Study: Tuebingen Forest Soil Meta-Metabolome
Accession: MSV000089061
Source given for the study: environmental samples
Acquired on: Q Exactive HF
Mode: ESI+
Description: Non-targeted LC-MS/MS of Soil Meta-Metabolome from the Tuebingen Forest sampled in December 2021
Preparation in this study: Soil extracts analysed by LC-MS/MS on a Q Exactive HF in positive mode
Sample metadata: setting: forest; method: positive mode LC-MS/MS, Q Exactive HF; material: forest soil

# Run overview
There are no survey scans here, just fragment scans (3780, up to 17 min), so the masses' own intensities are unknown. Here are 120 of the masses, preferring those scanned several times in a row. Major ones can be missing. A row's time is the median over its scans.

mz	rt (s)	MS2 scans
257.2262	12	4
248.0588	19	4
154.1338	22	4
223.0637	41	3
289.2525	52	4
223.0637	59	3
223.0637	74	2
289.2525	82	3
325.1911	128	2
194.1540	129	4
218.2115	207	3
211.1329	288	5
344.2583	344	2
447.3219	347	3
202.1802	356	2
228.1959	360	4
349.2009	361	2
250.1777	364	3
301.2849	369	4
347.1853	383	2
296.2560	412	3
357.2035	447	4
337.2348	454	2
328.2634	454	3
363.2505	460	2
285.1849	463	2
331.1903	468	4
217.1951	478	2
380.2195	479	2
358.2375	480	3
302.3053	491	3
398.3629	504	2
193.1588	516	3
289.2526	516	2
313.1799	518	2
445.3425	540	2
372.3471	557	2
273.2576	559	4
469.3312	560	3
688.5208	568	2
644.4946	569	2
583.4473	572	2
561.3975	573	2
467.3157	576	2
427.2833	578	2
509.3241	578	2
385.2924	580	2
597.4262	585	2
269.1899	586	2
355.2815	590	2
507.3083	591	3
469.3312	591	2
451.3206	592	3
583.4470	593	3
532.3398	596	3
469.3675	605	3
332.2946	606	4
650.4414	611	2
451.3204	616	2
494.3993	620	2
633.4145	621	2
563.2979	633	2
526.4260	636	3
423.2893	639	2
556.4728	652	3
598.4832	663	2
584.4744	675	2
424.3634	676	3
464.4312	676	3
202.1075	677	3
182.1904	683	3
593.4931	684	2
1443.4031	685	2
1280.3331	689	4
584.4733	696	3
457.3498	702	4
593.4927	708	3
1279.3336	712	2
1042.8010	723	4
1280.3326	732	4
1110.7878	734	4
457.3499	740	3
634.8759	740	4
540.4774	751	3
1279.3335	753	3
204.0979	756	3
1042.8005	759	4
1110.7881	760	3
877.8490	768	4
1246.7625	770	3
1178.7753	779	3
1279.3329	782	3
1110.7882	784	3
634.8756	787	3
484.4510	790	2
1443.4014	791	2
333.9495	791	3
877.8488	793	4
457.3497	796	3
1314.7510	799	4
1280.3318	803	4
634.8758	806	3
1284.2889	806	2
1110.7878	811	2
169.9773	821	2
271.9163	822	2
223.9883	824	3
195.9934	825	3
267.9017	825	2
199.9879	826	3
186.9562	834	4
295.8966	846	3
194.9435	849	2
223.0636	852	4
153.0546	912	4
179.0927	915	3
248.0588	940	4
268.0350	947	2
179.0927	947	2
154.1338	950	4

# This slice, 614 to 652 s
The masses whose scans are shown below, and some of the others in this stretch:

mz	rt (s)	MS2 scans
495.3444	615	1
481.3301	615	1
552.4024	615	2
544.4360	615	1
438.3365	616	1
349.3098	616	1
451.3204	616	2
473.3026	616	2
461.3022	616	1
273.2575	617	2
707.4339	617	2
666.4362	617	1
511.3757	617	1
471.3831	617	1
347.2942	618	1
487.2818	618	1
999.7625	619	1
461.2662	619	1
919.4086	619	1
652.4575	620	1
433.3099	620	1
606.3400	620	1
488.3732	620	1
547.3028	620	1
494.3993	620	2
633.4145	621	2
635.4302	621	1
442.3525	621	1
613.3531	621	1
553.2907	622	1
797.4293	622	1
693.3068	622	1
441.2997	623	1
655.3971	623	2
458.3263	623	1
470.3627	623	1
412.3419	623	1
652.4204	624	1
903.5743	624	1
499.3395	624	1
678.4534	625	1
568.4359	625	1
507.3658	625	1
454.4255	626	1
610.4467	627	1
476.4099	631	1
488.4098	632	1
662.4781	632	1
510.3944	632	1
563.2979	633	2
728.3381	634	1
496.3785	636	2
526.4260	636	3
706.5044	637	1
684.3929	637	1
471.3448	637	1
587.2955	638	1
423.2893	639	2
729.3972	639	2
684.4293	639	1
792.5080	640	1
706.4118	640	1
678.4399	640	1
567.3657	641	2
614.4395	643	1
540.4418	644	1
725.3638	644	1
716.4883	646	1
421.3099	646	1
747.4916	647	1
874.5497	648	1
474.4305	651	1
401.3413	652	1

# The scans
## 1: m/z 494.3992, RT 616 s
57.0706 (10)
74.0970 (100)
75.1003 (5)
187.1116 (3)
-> Ion formula probably C33H52NO2+.
Peaks: 57.0706 = C4H9+ | 74.0970 = C4H12N+

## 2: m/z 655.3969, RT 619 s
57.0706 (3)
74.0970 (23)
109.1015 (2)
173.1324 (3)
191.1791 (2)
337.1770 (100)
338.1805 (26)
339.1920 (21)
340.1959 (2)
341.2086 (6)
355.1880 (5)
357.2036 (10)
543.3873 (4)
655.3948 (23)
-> C40H56NaO6+; most likely C40H56O6 as [M+Na]+. No structure assigned.
Ranked candidates for C40H56O6 [M+Na]+: Persianone, CC1=C(CCc2ccoc2)C2(C)CCCC(C)(C)C2C(=O)C1OC1C(=O)C2C(C)(C)CCCC2(C)C(O)(CCc2ccoc2)C1C: 14% | CC(C)c1cc2c(c3c1OC1C4=C(CC5(O)CCCC(C)(C)C5CC4)C(=O)C(=O)C1(C(C)C)O3)CC1(O)CCCC(C)(C)C1CC2: 13% | CC(C)c1cc2c(c3c1OC1(C(C)C)C(=O)C(=O)C4=C(CCC5C(C)(C)CCCC5(O)C4)C1O3)CC1(O)CCCC(C)(C)C1CC2: 6% | C=C1CCC2C(C)(C)C=CCC2(C)C1CC=C1C(=O)OC(OC(=O)CC(C=O)=CCC2C(=C)CCC3C(C)(C)CCCC23C)C1O (in silico): 3% | other: 64%
Peaks: 337.1770 = C20H26NaO3+ | 341.2086 = C20H30NaO3+ | 355.1880 = C20H28NaO4+ | 357.2036 = C20H30NaO4+ | 655.3948 = precursor

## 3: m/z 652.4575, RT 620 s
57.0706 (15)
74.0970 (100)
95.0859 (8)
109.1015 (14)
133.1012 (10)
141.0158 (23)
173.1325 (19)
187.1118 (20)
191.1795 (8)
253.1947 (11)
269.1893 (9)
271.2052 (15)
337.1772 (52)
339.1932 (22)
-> Ion formula C40H62NO6+; adduct and structure open.
Peaks: 57.0706 = C4H9+ | 95.0859 = C7H11+ | 109.1015 = C8H13+ | 173.1325 = C13H17+ | 187.1118 = C13H15O+ | 191.1795 = C14H23+ | 253.1947 = C19H25+ | 269.1893 = C19H25O+ | 271.2052 = C19H27O+

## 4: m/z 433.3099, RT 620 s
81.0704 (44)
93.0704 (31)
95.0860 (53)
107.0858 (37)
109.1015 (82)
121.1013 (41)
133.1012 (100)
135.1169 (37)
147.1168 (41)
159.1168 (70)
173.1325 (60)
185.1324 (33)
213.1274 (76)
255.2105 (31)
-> Ion formula C30H41O2+; adduct and structure open.
Peaks: 81.0704 = C6H9+ | 93.0704 = C7H9+ | 95.0860 = C7H11+ | 107.0858 = C8H11+ | 109.1015 = C8H13+ | 135.1169 = C10H15+ | 147.1168 = C11H15+ | 159.1168 = C12H15+ | 173.1325 = C13H17+ | 185.1324 = C14H17+ | 213.1274 = C15H17O+ | 255.2105 = C19H27+

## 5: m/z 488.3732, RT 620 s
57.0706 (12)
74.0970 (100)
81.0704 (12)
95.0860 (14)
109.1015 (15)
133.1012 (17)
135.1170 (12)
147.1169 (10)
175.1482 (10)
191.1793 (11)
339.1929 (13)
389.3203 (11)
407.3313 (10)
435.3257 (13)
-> Ion formula C30H50NO4+; adduct and structure open.
Peaks: 57.0706 = C4H9+ | 81.0704 = C6H9+ | 95.0860 = C7H11+ | 109.1015 = C8H13+ | 135.1170 = C10H15+ | 147.1169 = C11H15+ | 175.1482 = C13H19+ | 191.1793 = C14H23+ | 389.3203 = C29H41+ | 407.3313 = C29H43O+ | 435.3257 = C30H43O2+ loss of 2 H2O + NH3

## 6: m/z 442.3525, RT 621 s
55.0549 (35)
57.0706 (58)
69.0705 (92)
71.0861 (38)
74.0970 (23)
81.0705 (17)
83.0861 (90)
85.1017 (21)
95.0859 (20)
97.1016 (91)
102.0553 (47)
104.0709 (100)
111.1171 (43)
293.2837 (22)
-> C25H48NO5+; most likely C25H47NO5 as [M+H]+. No structure assigned.
Peaks: 55.0549 = C4H7+ | 57.0706 = C4H9+ | 69.0705 = C5H9+ | 71.0861 = C5H11+ | 74.0970 = C4H12N+ | 81.0705 = C6H9+ | 83.0861 = C6H11+ | 85.1017 = C6H13+ | 95.0859 = C7H11+ | 97.1016 = C7H13+ | 102.0553 = C4H8NO2+ | 104.0709 = C4H10NO2+ | 111.1171 = C8H15+ | 293.2837 = C20H37O+

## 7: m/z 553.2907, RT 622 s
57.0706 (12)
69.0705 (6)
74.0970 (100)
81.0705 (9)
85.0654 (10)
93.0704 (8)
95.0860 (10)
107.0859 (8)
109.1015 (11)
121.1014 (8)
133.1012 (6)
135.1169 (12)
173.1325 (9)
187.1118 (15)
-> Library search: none. No confident formula. Low-mass fragments fit 173.1325 C13H17+, 135.1169 C10H15+, 109.1015 C8H13+, 107.0859 C8H11+, 95.0860 C7H11+, 93.0704 C7H9+, 85.0654 C5H9O+, 81.0705 C6H9+.

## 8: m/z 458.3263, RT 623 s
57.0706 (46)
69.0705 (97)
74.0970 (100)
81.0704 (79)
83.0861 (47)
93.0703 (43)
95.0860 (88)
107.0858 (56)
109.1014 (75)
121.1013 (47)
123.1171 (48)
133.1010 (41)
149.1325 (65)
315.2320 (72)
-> Ion formula C28H44NO4+; adduct and structure open.
Peaks: 57.0706 = C4H9+ | 69.0705 = C5H9+ | 81.0704 = C6H9+ | 83.0861 = C6H11+ | 93.0703 = C7H9+ | 95.0860 = C7H11+ | 107.0858 = C8H11+ | 109.1014 = C8H13+ | 123.1171 = C9H15+ | 149.1325 = C11H17+ | 315.2320 = C21H31O2+

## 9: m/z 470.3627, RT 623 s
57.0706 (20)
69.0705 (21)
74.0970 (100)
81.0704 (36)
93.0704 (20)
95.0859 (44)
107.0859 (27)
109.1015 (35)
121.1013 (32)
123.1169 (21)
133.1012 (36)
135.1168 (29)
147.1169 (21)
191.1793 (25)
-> Ion formula C30H48NO3+; adduct and structure open.
Peaks: 57.0706 = C4H9+ | 69.0705 = C5H9+ | 74.0970 = C4H12N+ | 81.0704 = C6H9+ | 93.0704 = C7H9+ | 95.0859 = C7H11+ | 107.0859 = C8H11+ | 109.1015 = C8H13+ | 123.1169 = C9H15+ | 135.1168 = C10H15+ | 147.1169 = C11H15+ | 191.1793 = C14H23+

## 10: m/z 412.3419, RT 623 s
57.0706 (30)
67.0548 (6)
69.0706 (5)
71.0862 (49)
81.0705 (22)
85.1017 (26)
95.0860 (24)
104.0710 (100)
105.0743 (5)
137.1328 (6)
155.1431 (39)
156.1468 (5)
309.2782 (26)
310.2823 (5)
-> Ion formula C24H46NO4+; adduct and structure open. Likely class: Carboxylic acids and derivatives.
Peaks: 57.0706 = C4H9+ | 67.0548 = C5H7+ | 69.0706 = C5H9+ | 71.0862 = C5H11+ | 81.0705 = C6H9+ | 85.1017 = C6H13+ | 95.0860 = C7H11+ | 104.0710 = C4H10NO2+ | 137.1328 = C10H17+ | 155.1431 = C10H19O+ | 309.2782 = C20H37O2+

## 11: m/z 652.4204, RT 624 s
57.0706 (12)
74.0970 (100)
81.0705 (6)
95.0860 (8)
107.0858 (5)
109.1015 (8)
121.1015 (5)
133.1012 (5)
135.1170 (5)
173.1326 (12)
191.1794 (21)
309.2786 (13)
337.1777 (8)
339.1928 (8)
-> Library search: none. No confident formula. Low-mass fragments fit 173.1326 C13H17+, 109.1015 C8H13+, 107.0858 C8H11+, 95.0860 C7H11+.

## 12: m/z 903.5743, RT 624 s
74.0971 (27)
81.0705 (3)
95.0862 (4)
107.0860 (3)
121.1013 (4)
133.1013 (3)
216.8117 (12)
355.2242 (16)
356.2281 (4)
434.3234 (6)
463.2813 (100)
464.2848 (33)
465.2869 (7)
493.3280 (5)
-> C56H80NaO8+; most likely C28H40O4 as [2M+Na]+. No structure assigned. Another ion of the same compound would help confirm this.
Peaks: 355.2242 = C21H32NaO3+ | 463.2813 = C28H40NaO4+ | 493.3280 = C30H46NaO4+

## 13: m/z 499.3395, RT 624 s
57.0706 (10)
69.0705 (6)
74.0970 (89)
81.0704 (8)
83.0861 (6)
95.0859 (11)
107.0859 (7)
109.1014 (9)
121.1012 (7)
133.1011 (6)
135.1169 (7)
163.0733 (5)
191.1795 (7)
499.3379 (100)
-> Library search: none. No confident formula. Low-mass fragments fit 135.1169 C10H15+, 109.1014 C8H13+, 107.0859 C8H11+, 95.0859 C7H11+, 81.0704 C6H9+.

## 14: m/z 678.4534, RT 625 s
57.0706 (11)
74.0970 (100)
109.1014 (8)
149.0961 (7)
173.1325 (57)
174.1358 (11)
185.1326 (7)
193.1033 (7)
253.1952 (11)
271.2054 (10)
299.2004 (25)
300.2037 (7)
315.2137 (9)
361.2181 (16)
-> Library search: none. No confident formula. Low-mass fragments fit 173.1325 C13H17+, 149.0961 C10H13O+, 109.1014 C8H13+.

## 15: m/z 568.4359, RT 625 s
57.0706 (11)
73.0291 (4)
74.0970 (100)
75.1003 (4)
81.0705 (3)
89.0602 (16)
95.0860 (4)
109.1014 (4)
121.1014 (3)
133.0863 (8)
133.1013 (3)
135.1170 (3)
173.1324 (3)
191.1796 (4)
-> Ion formula C36H58NO4+; adduct and structure open.
Peaks: 57.0706 = C4H9+ | 109.1014 = C8H13+

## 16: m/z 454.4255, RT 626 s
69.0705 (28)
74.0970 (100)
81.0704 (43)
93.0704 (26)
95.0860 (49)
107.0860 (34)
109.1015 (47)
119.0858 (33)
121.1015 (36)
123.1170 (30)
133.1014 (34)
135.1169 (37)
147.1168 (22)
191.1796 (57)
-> Ion formula probably C28H56NO3+. Another ion of the same compound would help confirm this.
Peaks: 69.0705 = C5H9+ | 74.0970 = C4H12N+ | 81.0704 = C6H9+ | 93.0704 = C7H9+ | 95.0860 = C7H11+ | 107.0860 = C8H11+ | 109.1015 = C8H13+ | 119.0858 = C9H11+ | 123.1170 = C9H15+ | 135.1169 = C10H15+ | 147.1168 = C11H15+ | 191.1796 = C14H23+

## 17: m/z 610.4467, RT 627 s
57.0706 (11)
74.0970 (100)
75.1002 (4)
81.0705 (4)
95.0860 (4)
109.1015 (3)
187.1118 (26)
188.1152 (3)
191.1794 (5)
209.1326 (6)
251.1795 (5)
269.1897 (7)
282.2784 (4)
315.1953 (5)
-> Ion formula probably C38H60NO5+. A better scan would help confirm this.
Peaks: 57.0706 = C4H9+ | 74.0970 = C4H12N+ | 95.0860 = C7H11+ | 187.1118 = C13H15O+ | 191.1794 = C14H23+ | 209.1326 = C16H17+ | 251.1795 = C19H23+ | 269.1897 = C19H25O+ | 315.1953 = C20H27O3+

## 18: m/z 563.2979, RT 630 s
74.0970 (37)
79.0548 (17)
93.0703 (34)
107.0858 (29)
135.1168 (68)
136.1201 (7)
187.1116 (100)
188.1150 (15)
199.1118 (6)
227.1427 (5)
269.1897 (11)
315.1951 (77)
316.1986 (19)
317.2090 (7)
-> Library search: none. No confident formula. Low-mass fragments fit 135.1168 C10H15+, 107.0858 C8H11+, 93.0703 C7H9+, 79.0548 C6H7+, 74.0970 C4H12N+.

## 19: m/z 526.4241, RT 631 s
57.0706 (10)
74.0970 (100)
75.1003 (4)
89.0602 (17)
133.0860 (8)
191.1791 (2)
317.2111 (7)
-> Ion formula C34H56NO3+; adduct and structure open.
Peaks: 57.0706 = C4H9+ | 74.0970 = C4H12N+ | 317.2111 = C20H29O3+

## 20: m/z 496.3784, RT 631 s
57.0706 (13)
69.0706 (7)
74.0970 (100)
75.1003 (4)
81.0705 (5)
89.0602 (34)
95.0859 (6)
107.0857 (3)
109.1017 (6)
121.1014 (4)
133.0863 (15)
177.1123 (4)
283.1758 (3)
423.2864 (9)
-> Ion formula C32H50NO3+; adduct and structure open.
Peaks: 57.0706 = C4H9+ | 69.0706 = C5H9+ | 74.0970 = C4H12N+ | 81.0705 = C6H9+ | 95.0859 = C7H11+ | 109.1017 = C8H13+

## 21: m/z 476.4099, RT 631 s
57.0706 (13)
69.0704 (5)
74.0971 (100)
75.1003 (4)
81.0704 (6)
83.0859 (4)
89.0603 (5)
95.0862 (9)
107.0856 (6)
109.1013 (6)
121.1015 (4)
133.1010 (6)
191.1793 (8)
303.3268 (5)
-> Ion formula probably C30H54NO3+.
Peaks: 57.0706 = C4H9+ | 69.0704 = C5H9+ | 81.0704 = C6H9+ | 83.0859 = C6H11+ | 95.0862 = C7H11+ | 107.0856 = C8H11+ | 109.1013 = C8H13+ | 191.1793 = C14H23+

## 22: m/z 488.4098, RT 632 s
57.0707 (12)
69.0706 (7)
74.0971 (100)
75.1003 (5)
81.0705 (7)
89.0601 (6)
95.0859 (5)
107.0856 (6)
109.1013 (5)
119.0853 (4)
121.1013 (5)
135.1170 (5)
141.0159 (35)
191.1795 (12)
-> Ion formula probably C31H54NO3+.
Peaks: 57.0707 = C4H9+ | 69.0706 = C5H9+ | 74.0971 = C4H12N+ | 81.0705 = C6H9+ | 95.0859 = C7H11+ | 107.0856 = C8H11+ | 109.1013 = C8H13+ | 119.0853 = C9H11+ | 135.1170 = C10H15+ | 191.1795 = C14H23+

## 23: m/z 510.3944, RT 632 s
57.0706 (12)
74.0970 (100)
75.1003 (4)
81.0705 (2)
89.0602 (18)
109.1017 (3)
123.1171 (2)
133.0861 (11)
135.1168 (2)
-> Ion formula probably C33H52NO3+.
Peaks: 57.0706 = C4H9+

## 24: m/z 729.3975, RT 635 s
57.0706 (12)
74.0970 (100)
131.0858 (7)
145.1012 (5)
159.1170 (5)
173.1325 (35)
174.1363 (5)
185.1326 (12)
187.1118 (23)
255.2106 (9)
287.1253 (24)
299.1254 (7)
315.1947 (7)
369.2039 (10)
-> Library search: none. No confident formula. Low-mass fragments fit 173.1325 C13H17+, 159.1170 C12H15+, 145.1012 C11H13+, 131.0858 C10H11+.

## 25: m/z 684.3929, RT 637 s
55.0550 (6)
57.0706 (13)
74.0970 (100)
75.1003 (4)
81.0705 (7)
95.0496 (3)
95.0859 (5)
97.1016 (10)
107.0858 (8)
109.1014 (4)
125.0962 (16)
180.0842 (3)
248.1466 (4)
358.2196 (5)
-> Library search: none. No confident formula. Low-mass fragments fit 125.0962 C8H13O+, 107.0858 C8H11+, 97.1016 C7H13+, 95.0859 C7H11+.

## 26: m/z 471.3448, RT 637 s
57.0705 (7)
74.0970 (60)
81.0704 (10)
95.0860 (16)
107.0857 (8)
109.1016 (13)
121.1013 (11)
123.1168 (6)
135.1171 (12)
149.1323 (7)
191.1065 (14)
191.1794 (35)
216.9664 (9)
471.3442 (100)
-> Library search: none. No confident formula. Low-mass fragments fit 149.1323 C11H17+, 135.1171 C10H15+, 123.1168 C9H15+, 109.1016 C8H13+, 107.0857 C8H11+, 95.0860 C7H11+, 81.0704 C6H9+.

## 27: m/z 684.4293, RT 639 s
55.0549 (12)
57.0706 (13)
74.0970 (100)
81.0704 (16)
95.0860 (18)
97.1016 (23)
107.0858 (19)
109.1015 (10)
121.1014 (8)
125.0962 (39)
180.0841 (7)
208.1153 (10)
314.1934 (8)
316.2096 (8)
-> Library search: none. No confident formula. Low-mass fragments fit 125.0962 C8H13O+, 109.1015 C8H13+, 107.0858 C8H11+, 97.1016 C7H13+, 95.0860 C7H11+, 81.0704 C6H9+.

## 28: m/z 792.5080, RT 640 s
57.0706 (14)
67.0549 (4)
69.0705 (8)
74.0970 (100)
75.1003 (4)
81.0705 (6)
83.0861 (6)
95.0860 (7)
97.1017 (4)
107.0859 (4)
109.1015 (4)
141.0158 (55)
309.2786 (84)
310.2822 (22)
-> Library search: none. No confident formula. Low-mass fragments fit 95.0860 C7H11+, 81.0705 C6H9+.

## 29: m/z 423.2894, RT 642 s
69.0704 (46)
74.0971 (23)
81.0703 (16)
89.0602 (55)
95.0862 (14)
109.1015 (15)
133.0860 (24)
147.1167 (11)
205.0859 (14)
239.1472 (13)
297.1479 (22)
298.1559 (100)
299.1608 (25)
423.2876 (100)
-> Ion formula probably C28H39O3+.
Peaks: 69.0704 = C5H9+ | 81.0703 = C6H9+ | 95.0862 = C7H11+ | 109.1015 = C8H13+ | 147.1167 = C11H15+ | 205.0859 = C12H13O3+ | 297.1479 = C19H21O3+ | 298.1559 = C19H22O3+• | 423.2876 = precursor

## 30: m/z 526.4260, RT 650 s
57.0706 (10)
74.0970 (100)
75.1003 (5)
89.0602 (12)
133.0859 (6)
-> Ion formula C34H56NO3+; adduct and structure open.
Peaks: 57.0706 = C4H9+ | 74.0970 = C4H12N+

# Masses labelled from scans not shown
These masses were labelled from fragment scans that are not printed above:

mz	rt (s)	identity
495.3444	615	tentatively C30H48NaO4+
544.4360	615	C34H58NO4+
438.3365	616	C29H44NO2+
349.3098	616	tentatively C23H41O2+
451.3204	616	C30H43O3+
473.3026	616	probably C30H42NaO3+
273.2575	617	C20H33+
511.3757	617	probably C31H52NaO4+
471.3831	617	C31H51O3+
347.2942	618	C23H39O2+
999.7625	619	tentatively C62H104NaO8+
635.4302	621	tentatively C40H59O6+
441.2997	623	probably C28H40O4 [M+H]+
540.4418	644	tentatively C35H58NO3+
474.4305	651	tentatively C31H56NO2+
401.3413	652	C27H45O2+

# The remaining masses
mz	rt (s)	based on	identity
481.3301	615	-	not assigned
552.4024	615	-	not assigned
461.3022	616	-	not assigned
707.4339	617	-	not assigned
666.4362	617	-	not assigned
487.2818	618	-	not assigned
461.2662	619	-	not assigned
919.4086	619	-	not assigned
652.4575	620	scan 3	C40H62NO6+
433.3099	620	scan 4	C30H41O2+
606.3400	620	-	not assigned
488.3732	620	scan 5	C30H50NO4+
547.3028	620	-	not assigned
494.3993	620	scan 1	tentatively C33H52NO2+
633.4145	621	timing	probably [M+H]+ of the molecule that gives 655.3971 (C40H56O6)
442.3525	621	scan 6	probably C25H47NO5 [M+H]+
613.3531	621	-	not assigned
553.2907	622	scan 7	not assigned
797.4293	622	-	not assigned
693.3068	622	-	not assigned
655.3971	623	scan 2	probably C40H56O6 [M+Na]+
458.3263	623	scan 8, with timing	probably [M+NH4]+ of the molecule that gives 441.2997 (C28H40O4)
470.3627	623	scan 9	C30H48NO3+
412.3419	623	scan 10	C24H46NO4+
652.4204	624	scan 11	not assigned
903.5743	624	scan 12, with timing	probably [2M+Na]+ of the molecule that gives 441.2997 (C28H40O4)
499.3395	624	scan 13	not assigned
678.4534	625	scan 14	not assigned
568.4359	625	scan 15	C36H58NO4+
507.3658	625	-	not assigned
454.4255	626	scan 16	tentatively C28H56NO3+
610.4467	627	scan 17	tentatively C38H60NO5+
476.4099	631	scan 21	tentatively C30H54NO3+
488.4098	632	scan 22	tentatively C31H54NO3+
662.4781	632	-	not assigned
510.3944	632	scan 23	tentatively C33H52NO3+
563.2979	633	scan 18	not assigned
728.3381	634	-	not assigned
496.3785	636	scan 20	C32H50NO3+
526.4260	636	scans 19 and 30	C34H56NO3+
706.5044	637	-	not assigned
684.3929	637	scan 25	not assigned
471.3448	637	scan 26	not assigned
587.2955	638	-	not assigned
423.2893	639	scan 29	tentatively C28H39O3+
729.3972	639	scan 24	not assigned
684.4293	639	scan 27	not assigned
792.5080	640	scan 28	not assigned
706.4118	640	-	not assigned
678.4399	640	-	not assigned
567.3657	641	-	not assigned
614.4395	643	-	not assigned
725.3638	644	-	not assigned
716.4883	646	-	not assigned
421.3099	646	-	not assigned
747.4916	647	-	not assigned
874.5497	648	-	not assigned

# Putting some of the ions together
- At 623 s, 3 masses probably come from one molecule, C28H40O4: 441.2997 [M+H]+, 458.3263 [M+NH4]+ and 903.5743 [2M+Na]+.
- At 623 s, 2 masses probably come from one molecule, C40H56O6: 655.3971 [M+Na]+ and 633.4145 [M+H]+.